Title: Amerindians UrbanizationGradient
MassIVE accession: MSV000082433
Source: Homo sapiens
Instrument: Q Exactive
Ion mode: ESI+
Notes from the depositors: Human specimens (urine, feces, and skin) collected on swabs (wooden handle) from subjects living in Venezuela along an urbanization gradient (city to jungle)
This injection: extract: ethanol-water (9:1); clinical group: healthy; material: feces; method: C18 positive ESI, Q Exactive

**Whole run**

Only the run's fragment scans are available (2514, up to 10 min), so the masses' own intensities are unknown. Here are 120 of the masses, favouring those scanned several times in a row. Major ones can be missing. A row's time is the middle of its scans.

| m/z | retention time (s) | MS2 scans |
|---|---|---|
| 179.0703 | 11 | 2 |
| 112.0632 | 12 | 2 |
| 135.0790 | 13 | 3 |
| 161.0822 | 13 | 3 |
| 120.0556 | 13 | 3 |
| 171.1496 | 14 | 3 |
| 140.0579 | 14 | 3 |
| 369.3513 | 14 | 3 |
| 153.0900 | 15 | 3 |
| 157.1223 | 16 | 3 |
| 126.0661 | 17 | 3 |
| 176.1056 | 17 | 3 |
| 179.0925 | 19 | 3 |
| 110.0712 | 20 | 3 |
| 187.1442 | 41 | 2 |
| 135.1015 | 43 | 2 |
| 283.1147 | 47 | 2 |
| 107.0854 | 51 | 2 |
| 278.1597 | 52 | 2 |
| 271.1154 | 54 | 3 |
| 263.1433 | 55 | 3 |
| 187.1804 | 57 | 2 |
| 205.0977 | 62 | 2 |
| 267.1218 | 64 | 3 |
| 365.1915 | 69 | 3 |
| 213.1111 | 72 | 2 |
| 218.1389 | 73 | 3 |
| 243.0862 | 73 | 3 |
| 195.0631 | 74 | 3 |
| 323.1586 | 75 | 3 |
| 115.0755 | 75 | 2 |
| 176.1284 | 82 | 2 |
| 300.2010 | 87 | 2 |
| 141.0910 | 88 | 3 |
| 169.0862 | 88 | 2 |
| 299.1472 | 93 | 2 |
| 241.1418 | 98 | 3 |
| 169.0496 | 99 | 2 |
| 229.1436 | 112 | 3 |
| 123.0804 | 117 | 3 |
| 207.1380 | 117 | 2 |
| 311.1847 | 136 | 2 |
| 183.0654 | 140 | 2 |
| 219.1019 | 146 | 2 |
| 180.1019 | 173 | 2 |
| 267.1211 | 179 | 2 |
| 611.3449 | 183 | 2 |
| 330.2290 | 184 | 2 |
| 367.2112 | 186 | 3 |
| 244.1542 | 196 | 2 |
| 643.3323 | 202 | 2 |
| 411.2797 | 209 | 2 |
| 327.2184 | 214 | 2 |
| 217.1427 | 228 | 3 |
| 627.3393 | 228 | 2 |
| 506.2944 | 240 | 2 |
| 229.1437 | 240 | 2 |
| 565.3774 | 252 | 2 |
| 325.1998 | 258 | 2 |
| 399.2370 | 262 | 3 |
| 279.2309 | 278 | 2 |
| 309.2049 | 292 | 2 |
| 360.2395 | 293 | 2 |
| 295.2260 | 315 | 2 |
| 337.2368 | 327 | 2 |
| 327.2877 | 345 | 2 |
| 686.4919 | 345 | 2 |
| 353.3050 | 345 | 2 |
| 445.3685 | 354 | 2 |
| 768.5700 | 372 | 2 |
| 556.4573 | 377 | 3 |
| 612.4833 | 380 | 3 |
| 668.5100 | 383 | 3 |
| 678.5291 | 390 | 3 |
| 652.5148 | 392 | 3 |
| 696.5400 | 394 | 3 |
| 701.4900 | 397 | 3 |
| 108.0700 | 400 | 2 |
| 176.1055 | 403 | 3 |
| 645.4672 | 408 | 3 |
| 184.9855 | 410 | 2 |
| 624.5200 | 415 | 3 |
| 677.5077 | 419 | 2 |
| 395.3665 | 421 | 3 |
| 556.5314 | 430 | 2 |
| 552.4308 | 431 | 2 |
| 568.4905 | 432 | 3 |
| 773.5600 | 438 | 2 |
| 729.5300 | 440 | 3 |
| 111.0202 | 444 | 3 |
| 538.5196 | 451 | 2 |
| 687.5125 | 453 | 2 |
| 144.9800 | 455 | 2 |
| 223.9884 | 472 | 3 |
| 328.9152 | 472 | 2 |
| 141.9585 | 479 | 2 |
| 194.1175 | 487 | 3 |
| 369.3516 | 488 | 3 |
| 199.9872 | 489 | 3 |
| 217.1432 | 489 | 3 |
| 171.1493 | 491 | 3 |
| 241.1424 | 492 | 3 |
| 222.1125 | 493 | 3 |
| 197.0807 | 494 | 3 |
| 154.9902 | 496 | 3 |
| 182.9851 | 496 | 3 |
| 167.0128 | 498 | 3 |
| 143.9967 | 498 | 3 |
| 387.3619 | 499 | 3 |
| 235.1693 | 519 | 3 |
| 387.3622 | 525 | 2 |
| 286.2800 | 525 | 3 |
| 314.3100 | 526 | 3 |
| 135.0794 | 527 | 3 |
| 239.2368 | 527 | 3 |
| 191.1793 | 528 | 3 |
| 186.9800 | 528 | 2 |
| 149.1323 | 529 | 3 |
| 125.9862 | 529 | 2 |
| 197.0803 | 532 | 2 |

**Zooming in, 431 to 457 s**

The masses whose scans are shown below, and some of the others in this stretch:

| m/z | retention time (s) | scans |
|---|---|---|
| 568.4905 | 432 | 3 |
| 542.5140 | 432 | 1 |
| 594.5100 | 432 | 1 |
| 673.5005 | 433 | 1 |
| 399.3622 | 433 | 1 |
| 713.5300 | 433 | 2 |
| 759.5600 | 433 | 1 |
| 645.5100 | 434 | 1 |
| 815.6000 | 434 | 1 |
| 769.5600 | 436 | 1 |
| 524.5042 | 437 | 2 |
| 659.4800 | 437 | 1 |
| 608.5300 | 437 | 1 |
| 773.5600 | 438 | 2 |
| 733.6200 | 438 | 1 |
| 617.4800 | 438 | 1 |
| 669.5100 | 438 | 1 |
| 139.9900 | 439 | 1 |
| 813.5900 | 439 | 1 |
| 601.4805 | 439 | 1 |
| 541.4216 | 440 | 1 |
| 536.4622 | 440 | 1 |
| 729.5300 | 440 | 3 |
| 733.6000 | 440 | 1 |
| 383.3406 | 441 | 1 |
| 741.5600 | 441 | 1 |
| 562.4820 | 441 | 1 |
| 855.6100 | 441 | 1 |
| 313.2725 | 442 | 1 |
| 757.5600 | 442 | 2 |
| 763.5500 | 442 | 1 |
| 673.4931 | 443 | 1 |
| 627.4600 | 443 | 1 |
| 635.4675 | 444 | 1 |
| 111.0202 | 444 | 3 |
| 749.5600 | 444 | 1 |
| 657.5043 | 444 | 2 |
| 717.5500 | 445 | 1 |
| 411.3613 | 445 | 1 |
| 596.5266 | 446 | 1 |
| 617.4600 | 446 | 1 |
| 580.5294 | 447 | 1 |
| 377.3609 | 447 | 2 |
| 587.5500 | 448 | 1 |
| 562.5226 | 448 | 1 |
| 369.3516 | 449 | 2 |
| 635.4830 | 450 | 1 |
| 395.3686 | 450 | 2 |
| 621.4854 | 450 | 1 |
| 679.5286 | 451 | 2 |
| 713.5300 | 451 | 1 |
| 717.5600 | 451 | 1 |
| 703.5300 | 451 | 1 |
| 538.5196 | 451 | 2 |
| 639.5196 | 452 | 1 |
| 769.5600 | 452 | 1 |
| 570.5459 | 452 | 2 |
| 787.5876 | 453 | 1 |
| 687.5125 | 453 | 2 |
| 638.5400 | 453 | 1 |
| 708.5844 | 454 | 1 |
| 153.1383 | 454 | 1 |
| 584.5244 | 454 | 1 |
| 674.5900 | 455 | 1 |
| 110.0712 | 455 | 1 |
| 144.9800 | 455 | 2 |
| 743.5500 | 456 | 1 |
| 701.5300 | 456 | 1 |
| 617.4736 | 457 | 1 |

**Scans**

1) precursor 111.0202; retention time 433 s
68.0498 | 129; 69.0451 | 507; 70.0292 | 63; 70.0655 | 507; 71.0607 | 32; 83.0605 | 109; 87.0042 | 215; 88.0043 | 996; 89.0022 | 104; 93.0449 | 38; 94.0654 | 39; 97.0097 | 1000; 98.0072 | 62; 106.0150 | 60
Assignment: Unknown.

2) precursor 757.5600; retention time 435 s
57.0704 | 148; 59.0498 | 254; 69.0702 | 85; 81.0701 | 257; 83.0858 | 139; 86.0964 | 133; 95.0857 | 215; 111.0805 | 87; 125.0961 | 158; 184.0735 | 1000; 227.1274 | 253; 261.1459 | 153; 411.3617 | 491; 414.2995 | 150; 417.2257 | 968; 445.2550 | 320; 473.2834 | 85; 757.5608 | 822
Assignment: Small ions: 111.0805 C7H11O+, 95.0857 C7H11+, 86.0964 C5H12N+, 83.0858 C6H11+, 81.0701 C6H9+, 69.0702 C5H9+, 59.0498 C3H7O+, 57.0704 C4H9+.

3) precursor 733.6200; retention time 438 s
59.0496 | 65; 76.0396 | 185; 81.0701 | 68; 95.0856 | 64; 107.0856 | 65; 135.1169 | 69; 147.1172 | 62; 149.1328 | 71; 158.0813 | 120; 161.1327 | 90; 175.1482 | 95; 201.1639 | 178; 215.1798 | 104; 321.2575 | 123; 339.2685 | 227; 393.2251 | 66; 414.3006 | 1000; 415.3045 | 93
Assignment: Small ions: 161.1327 C12H17+, 158.0813 C7H12NO3+, 149.1328 C11H17+, 147.1172 C11H15+, 135.1169 C10H15+, 107.0856 C8H11+, 95.0856 C7H11+, 81.0701 C6H9+, 76.0396 C2H6NO2+, 59.0496 C3H7O+.

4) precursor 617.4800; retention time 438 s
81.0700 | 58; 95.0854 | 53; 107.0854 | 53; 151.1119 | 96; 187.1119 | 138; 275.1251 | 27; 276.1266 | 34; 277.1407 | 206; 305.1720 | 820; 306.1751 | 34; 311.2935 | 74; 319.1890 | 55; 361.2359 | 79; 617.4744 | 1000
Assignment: Small ions: 151.1119 C10H15O+, 107.0854 C8H11+, 95.0854 C7H11+, 81.0700 C6H9+.

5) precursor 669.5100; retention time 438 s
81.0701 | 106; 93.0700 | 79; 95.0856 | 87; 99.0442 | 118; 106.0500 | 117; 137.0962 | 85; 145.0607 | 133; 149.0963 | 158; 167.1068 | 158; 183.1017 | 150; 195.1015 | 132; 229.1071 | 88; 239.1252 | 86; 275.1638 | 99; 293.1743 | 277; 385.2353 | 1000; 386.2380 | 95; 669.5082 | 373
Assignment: Small ions: 149.0963 C10H13O+, 145.0607 C5H9N2O3+, 137.0962 C9H13O+, 106.0500 C3H8NO3+, 99.0442 C5H7O2+, 95.0856 C7H11+, 93.0700 C7H9+, 81.0701 C6H9+.

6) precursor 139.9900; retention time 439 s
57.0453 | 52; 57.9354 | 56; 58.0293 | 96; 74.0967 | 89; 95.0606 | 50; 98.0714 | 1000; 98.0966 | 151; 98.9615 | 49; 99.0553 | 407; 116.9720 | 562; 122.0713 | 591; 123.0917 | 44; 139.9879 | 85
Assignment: Unassigned.

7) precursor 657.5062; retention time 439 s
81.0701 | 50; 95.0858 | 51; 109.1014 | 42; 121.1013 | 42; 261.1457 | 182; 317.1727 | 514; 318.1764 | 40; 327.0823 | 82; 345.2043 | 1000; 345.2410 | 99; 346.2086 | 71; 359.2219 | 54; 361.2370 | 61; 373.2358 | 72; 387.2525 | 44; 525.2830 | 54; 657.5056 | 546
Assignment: Best ion formula, uncertain: C39H70NaO6+.
Peak assignments: m/z 657.5056 C39H70NaO6+ (precursor); m/z 387.2525 C22H36NaO4+; m/z 373.2358 C21H34NaO4+; m/z 359.2219 C22H31O4+; m/z 345.2043 C19H30NaO4+; m/z 317.1727 C17H26NaO4+; m/z 261.1457 C14H22NaO3+; m/z 109.1014 C8H13+; m/z 95.0858 C7H11+; m/z 81.0701 C6H9+

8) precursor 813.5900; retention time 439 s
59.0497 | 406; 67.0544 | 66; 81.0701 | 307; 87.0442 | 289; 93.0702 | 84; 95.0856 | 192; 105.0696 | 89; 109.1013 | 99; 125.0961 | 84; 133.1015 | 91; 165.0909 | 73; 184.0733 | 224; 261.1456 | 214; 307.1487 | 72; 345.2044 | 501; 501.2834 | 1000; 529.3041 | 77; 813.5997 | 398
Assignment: Small ions: 109.1013 C8H13+, 105.0696 C8H9+, 95.0856 C7H11+, 93.0702 C7H9+, 87.0442 C4H7O2+, 81.0701 C6H9+, 67.0544 C5H7+, 59.0497 C3H7O+.

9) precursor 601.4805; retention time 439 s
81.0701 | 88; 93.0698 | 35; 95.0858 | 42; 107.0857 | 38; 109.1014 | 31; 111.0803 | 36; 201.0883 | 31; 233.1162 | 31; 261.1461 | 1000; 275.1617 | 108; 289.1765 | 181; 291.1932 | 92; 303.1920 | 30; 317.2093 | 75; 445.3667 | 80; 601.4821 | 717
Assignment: Best ion formula, uncertain: C36H66NaO5+. Another ion of the same compound would help confirm this. Confidence 0.84.
Peak assignments: m/z 601.4821 C36H66NaO5+ (precursor); m/z 317.2093 C18H30NaO3+; m/z 291.1932 C16H28NaO3+; m/z 289.1765 C16H26NaO3+; m/z 275.1617 C15H24NaO3+; m/z 261.1461 C14H22NaO3+; m/z 95.0858 C7H11+; m/z 81.0701 C6H9+

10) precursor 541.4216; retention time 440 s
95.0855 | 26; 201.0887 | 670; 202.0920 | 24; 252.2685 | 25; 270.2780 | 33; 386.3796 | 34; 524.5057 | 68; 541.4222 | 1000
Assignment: Best ion formula, uncertain: C33H58NaO4+. Another ion of the same compound would help confirm this. Confidence 0.66.
Peak assignments: m/z 541.4222 C33H58NaO4+ (precursor); m/z 201.0887 C11H14NaO2+

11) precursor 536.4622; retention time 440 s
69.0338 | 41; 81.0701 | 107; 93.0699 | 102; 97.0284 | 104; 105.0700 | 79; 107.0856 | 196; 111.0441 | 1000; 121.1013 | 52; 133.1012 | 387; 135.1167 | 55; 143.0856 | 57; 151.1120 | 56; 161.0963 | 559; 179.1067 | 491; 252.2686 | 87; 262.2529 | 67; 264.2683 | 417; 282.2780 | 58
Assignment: Small ions: 151.1120 C10H15O+, 143.0856 C11H11+, 135.1167 C10H15+, 111.0441 C6H7O2+, 107.0856 C8H11+, 105.0700 C8H9+, 97.0284 C5H5O2+, 93.0699 C7H9+, 81.0701 C6H9+.

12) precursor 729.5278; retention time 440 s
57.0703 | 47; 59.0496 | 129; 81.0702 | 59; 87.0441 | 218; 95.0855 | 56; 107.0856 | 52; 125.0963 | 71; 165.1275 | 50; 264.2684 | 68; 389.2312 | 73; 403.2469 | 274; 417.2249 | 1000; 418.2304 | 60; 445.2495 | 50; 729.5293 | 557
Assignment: Small ions: 107.0856 C8H11+, 95.0855 C7H11+, 87.0441 C4H7O2+, 81.0702 C6H9+, 59.0496 C3H7O+.

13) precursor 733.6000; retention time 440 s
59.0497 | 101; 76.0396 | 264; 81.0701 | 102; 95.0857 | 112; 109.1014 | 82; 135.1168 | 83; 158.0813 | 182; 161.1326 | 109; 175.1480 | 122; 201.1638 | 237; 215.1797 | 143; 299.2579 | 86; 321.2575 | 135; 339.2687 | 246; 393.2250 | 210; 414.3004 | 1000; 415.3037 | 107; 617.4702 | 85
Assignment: Small ions: 161.1326 C12H17+, 158.0813 C7H12NO3+, 135.1168 C10H15+, 109.1014 C8H13+, 95.0857 C7H11+, 81.0701 C6H9+, 76.0396 C2H6NO2+, 59.0497 C3H7O+.

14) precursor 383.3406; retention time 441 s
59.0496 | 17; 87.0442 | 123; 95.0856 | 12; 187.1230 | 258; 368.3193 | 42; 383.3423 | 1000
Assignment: Ion formula C26H43N2+; adduct and structure open. Confidence 0.91.
Peak assignments: m/z 383.3423 C26H43N2+ (precursor); m/z 368.3193 C25H40N2+•; m/z 187.1230 C12H15N2+ loss of C14H28; m/z 95.0856 C7H11+

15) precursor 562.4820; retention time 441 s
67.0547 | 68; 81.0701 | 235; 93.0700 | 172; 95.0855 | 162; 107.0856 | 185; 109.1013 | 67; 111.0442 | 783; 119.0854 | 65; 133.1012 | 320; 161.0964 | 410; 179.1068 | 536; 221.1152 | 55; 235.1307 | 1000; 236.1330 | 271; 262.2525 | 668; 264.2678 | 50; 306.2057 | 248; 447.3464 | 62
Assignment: Small ions: 119.0854 C9H11+, 111.0442 C6H7O2+, 109.1013 C8H13+, 107.0856 C8H11+, 95.0855 C7H11+, 93.0700 C7H9+, 81.0701 C6H9+, 67.0547 C5H7+.

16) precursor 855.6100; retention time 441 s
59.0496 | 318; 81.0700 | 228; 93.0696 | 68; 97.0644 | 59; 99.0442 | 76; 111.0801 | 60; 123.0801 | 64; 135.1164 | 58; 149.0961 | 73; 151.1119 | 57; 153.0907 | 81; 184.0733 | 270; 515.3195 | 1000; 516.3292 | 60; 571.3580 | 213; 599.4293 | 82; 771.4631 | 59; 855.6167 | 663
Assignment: Small ions: 151.1119 C10H15O+, 149.0961 C10H13O+, 135.1164 C10H15+, 99.0442 C5H7O2+, 93.0696 C7H9+, 81.0700 C6H9+, 59.0496 C3H7O+.

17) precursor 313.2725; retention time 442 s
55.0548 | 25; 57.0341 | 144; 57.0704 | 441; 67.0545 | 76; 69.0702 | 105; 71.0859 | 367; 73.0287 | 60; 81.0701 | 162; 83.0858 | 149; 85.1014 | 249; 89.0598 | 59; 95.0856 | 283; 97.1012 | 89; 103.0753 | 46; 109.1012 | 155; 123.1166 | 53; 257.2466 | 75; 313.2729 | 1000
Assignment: Ion formula C19H37O3+; adduct and structure open. Confidence 1.00. Likely class: Glycerolipids.
Peak assignments: m/z 313.2729 C19H37O3+ (precursor); m/z 257.2466 C16H33O2+ loss of C3H4O; m/z 123.1166 C9H15+ loss of C10H22O3; m/z 109.1012 C8H13+; m/z 103.0753 C5H11O2+; m/z 97.1012 C7H13+; m/z 95.0856 C7H11+; m/z 85.1014 C6H13+; m/z 83.0858 C6H11+; m/z 81.0701 C6H9+; m/z 73.0287 C3H5O2+; m/z 71.0859 C5H11+; m/z 69.0702 C5H9+; m/z 67.0545 C5H7+; m/z 57.0704 C4H9+; m/z 57.0341 C3H5O+; m/z 55.0548 C4H7+

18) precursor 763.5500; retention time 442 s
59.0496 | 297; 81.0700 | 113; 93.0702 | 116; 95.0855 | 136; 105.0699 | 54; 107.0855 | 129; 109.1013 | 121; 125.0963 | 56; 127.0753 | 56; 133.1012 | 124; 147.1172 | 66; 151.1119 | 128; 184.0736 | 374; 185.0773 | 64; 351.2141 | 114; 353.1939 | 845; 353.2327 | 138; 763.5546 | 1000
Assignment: Small ions: 151.1119 C10H15O+, 147.1172 C11H15+, 109.1013 C8H13+, 107.0855 C8H11+, 105.0699 C8H9+, 95.0855 C7H11+, 93.0702 C7H9+, 81.0700 C6H9+, 59.0496 C3H7O+.

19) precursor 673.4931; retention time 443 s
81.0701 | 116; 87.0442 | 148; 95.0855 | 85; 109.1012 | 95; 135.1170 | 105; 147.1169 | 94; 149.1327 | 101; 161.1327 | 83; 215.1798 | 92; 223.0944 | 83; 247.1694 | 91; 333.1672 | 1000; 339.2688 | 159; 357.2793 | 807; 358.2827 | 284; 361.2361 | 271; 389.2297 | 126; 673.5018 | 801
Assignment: Small ions: 161.1327 C12H17+, 149.1327 C11H17+, 147.1169 C11H15+, 135.1170 C10H15+, 109.1012 C8H13+, 95.0855 C7H11+, 87.0442 C4H7O2+, 81.0701 C6H9+.

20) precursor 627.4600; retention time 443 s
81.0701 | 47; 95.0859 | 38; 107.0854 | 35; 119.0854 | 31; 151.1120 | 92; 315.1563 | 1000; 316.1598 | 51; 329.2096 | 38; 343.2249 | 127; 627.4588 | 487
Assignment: Small ions: 151.1120 C10H15O+. Ranked ion formulas (unconfirmed): C37H64NaO6+, score 0.17.

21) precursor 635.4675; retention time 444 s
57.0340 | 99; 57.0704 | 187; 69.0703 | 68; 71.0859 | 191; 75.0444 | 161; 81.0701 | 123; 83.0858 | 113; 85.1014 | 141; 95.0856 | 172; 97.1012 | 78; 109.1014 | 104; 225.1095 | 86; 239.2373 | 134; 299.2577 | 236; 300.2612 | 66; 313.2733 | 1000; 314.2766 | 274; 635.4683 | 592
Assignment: Small ions: 109.1014 C8H13+, 97.1012 C7H13+, 95.0856 C7H11+, 85.1014 C6H13+, 83.0858 C6H11+, 81.0701 C6H9+, 75.0444 C3H7O2+, 71.0859 C5H11+, 69.0703 C5H9+, 57.0704 C4H9+, 57.0340 C3H5O+.

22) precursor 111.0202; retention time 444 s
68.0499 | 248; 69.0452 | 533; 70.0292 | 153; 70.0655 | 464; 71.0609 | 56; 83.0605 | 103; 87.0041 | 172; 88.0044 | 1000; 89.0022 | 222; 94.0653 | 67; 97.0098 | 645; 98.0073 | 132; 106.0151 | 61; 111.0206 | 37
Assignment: Unknown.

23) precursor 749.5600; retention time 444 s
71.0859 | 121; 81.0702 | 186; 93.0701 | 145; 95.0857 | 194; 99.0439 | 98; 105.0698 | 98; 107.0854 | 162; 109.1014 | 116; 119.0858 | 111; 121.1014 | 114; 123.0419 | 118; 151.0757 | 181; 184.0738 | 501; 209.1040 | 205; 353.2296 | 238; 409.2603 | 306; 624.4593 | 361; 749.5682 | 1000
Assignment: Small ions: 119.0858 C9H11+, 109.1014 C8H13+, 107.0854 C8H11+, 105.0698 C8H9+, 95.0857 C7H11+, 93.0701 C7H9+, 81.0702 C6H9+, 71.0859 C5H11+.

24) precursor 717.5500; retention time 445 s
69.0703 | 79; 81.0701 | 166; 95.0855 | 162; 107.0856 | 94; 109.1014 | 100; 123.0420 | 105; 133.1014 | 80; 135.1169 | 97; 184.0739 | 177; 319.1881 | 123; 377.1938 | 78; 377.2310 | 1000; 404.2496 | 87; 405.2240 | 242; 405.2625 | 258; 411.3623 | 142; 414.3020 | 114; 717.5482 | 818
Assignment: Small ions: 135.1169 C10H15+, 109.1014 C8H13+, 107.0856 C8H11+, 95.0855 C7H11+, 81.0701 C6H9+, 69.0703 C5H9+.

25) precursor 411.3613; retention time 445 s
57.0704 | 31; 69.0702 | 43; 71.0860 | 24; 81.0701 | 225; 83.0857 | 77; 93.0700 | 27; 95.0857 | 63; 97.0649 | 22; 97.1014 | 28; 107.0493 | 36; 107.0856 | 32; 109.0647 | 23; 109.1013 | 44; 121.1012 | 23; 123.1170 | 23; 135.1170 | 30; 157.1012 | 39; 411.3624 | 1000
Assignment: Ion formula C29H47O+; adduct and structure open. Confidence 1.00. Likely class: Steroids and steroid derivatives.
Peak assignments: m/z 411.3624 C29H47O+ (precursor); m/z 157.1012 C12H13+; m/z 135.1170 C10H15+; m/z 123.1170 C9H15+; m/z 109.1013 C8H13+; m/z 109.0647 C7H9O+; m/z 107.0856 C8H11+; m/z 107.0493 C7H7O+; m/z 97.1014 C7H13+; m/z 97.0649 C6H9O+; m/z 95.0857 C7H11+; m/z 93.0700 C7H9+; m/z 83.0857 C6H11+; m/z 81.0701 C6H9+; m/z 71.0860 C5H11+; m/z 69.0702 C5H9+; m/z 57.0704 C4H9+

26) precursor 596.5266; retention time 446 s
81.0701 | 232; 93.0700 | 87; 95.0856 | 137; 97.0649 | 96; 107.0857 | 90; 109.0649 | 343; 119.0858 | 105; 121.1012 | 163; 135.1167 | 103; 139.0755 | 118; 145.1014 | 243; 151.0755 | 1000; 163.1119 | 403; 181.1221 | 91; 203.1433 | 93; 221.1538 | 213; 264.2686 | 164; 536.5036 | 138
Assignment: Tentatively the lipid Cer 36:2;O4 (C36H69NO5, [M+H]+). This scan alone may not settle the call. Confidence 0.60.
Peak assignments: m/z 536.5036 C34H66NO3+ loss of C2H4O2; m/z 264.2686 C18H34N+; m/z 221.1538 C14H21O2+; m/z 203.1433 C14H19O+; m/z 181.1221 C11H17O2+; m/z 163.1119 C11H15O+; m/z 151.0755 C9H11O2+; m/z 145.1014 C11H13+; m/z 139.0755 C8H11O2+; m/z 135.1167 C10H15+; m/z 119.0858 C9H11+; m/z 109.0649 C7H9O+; m/z 107.0857 C8H11+; m/z 97.0649 C6H9O+; m/z 95.0856 C7H11+; m/z 93.0700 C7H9+; m/z 81.0701 C6H9+

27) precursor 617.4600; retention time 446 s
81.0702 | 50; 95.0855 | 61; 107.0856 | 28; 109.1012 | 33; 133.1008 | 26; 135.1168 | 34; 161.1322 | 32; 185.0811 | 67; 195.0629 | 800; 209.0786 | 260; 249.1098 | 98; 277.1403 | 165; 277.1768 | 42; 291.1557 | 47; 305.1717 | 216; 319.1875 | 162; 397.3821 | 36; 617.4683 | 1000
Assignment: Small ions: 95.0855 C7H11+, 81.0702 C6H9+.

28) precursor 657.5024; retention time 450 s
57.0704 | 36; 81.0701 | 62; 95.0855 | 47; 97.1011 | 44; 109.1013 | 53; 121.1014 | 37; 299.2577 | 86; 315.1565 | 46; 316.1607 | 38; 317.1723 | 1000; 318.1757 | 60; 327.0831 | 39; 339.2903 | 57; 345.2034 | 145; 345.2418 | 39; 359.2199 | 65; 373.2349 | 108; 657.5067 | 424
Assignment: Small ions: 109.1013 C8H13+, 81.0701 C6H9+.

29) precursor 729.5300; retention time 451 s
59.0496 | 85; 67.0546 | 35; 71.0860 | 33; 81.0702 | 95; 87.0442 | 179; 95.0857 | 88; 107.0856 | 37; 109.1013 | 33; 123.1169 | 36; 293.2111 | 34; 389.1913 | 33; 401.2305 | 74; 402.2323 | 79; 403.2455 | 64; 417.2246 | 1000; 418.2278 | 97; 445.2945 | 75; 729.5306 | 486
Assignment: Small ions: 95.0857 C7H11+, 87.0442 C4H7O2+, 81.0702 C6H9+, 59.0496 C3H7O+.

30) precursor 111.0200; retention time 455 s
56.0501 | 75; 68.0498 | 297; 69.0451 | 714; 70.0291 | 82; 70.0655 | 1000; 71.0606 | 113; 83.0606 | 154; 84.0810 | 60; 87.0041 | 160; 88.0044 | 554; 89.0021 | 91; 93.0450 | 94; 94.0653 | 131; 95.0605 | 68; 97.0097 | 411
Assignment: No confident match or formula.

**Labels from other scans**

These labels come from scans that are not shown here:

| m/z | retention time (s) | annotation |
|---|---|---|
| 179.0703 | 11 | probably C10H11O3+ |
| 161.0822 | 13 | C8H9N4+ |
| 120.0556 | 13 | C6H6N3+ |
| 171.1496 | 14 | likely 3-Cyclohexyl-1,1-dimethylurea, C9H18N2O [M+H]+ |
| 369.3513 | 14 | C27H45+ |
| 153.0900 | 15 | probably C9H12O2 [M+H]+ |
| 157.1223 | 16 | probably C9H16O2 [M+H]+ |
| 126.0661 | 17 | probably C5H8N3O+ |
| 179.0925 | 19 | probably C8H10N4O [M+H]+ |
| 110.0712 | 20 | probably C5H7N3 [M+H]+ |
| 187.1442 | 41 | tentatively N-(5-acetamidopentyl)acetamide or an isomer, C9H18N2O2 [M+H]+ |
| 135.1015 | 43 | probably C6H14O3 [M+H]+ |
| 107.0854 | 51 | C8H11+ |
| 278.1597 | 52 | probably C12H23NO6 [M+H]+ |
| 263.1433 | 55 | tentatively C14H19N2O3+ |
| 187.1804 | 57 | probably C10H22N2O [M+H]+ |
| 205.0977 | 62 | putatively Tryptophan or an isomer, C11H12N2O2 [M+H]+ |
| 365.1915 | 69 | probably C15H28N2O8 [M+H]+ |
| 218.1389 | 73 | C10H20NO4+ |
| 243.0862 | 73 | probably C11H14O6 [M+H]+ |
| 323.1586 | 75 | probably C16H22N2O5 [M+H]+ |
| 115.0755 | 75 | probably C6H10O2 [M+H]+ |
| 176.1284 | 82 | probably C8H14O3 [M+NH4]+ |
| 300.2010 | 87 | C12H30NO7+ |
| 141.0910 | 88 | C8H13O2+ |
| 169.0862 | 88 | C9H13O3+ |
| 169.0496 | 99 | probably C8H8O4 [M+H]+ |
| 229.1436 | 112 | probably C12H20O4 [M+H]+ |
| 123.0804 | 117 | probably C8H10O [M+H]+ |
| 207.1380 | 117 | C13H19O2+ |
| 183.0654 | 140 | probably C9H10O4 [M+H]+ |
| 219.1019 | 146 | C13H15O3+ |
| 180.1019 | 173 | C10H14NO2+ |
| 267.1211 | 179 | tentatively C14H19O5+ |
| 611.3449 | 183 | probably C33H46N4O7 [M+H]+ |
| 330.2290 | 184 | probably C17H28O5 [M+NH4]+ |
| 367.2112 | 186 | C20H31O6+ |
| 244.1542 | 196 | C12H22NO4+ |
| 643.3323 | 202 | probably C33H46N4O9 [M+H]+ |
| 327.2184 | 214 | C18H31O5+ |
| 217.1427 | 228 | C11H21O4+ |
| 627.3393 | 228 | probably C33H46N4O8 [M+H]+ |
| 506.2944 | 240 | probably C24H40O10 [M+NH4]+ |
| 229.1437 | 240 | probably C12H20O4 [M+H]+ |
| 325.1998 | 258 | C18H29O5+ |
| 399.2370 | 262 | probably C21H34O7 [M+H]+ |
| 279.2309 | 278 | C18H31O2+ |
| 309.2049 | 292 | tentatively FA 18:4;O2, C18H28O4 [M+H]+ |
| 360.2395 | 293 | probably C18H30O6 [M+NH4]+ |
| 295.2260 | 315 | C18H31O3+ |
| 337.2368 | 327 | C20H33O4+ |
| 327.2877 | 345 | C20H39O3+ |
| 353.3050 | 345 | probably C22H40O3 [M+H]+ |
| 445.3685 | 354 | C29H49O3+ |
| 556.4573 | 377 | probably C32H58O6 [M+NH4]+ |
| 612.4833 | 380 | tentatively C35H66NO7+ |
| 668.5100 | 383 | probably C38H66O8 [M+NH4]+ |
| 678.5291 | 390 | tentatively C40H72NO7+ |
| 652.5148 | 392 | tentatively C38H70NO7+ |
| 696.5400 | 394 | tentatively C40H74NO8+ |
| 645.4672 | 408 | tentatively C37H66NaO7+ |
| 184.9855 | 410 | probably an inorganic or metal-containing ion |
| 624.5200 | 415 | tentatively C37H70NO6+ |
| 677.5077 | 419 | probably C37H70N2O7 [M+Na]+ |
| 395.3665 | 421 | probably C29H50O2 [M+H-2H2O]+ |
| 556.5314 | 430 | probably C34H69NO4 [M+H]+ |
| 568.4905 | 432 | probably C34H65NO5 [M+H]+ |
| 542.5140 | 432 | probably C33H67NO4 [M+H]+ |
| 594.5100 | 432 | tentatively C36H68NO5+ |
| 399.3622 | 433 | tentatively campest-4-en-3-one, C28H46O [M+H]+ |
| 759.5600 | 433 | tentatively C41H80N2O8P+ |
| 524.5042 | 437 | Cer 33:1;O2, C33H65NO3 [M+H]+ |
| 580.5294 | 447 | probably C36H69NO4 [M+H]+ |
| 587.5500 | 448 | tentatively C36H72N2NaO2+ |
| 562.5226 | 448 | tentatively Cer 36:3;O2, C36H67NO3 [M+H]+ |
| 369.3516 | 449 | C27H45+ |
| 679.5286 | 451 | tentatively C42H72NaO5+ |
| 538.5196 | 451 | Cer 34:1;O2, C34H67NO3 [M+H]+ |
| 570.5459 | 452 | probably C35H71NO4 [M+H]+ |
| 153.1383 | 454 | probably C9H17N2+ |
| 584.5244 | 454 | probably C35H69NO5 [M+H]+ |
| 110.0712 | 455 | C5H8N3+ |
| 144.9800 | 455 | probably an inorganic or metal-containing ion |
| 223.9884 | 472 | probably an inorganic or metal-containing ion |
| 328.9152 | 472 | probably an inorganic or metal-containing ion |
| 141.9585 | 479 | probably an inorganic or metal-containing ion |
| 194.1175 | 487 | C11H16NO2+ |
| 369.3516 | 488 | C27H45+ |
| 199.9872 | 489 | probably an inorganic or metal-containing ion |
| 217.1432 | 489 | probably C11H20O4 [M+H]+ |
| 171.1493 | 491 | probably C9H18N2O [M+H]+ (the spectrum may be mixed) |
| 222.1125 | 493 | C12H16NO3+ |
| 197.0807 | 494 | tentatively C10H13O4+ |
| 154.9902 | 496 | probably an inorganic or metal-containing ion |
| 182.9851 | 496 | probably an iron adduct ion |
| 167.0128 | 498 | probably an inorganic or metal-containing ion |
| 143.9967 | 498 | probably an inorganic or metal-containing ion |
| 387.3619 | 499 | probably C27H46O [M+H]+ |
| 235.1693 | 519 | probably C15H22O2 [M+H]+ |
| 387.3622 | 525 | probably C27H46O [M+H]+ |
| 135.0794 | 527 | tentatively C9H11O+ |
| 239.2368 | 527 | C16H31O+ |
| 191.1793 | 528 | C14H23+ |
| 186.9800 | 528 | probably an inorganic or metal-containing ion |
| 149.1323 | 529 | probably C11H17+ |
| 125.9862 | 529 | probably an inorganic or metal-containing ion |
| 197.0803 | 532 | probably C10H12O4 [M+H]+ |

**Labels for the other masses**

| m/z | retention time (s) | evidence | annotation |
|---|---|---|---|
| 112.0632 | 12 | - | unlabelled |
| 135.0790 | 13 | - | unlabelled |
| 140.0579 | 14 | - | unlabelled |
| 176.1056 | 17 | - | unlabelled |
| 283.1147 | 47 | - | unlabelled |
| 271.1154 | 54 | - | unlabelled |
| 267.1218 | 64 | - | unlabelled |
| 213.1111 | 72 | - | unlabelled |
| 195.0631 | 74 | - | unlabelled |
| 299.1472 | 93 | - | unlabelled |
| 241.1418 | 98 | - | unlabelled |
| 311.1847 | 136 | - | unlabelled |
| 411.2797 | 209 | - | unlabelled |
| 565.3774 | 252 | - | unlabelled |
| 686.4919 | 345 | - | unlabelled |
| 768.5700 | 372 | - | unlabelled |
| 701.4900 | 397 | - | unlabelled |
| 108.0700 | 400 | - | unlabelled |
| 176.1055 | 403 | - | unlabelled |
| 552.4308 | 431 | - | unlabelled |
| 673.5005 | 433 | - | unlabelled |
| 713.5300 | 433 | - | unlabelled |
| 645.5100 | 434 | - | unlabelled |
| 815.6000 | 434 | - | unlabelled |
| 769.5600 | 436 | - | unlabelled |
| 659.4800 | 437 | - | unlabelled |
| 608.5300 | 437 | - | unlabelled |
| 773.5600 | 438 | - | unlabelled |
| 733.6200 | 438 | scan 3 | unlabelled |
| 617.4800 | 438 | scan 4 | unlabelled |
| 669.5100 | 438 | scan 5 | unlabelled |
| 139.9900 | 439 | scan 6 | unlabelled |
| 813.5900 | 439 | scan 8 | unlabelled |
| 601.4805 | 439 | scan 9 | tentatively C36H66NaO5+ |
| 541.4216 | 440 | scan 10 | tentatively C33H58NaO4+ |
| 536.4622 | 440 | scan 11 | unlabelled |
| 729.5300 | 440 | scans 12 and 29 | unlabelled |
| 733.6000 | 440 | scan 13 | unlabelled |
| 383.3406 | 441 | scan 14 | C26H43N2+ |
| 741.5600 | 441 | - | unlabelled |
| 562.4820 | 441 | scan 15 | unlabelled |
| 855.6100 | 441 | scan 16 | unlabelled |
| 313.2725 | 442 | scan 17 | C19H37O3+ |
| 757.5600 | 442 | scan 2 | unlabelled |
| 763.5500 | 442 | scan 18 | unlabelled |
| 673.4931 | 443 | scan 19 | unlabelled |
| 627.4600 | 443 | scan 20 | unlabelled |
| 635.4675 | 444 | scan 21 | unlabelled |
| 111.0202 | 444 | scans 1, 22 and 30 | unlabelled |
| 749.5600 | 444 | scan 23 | unlabelled |
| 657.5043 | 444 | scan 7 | tentatively C39H70NaO6+ |
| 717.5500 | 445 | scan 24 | unlabelled |
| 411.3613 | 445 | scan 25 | C29H47O+ |
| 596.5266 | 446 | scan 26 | tentatively Cer 36:2;O4, C36H69NO5 [M+H]+ |
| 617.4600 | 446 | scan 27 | unlabelled |
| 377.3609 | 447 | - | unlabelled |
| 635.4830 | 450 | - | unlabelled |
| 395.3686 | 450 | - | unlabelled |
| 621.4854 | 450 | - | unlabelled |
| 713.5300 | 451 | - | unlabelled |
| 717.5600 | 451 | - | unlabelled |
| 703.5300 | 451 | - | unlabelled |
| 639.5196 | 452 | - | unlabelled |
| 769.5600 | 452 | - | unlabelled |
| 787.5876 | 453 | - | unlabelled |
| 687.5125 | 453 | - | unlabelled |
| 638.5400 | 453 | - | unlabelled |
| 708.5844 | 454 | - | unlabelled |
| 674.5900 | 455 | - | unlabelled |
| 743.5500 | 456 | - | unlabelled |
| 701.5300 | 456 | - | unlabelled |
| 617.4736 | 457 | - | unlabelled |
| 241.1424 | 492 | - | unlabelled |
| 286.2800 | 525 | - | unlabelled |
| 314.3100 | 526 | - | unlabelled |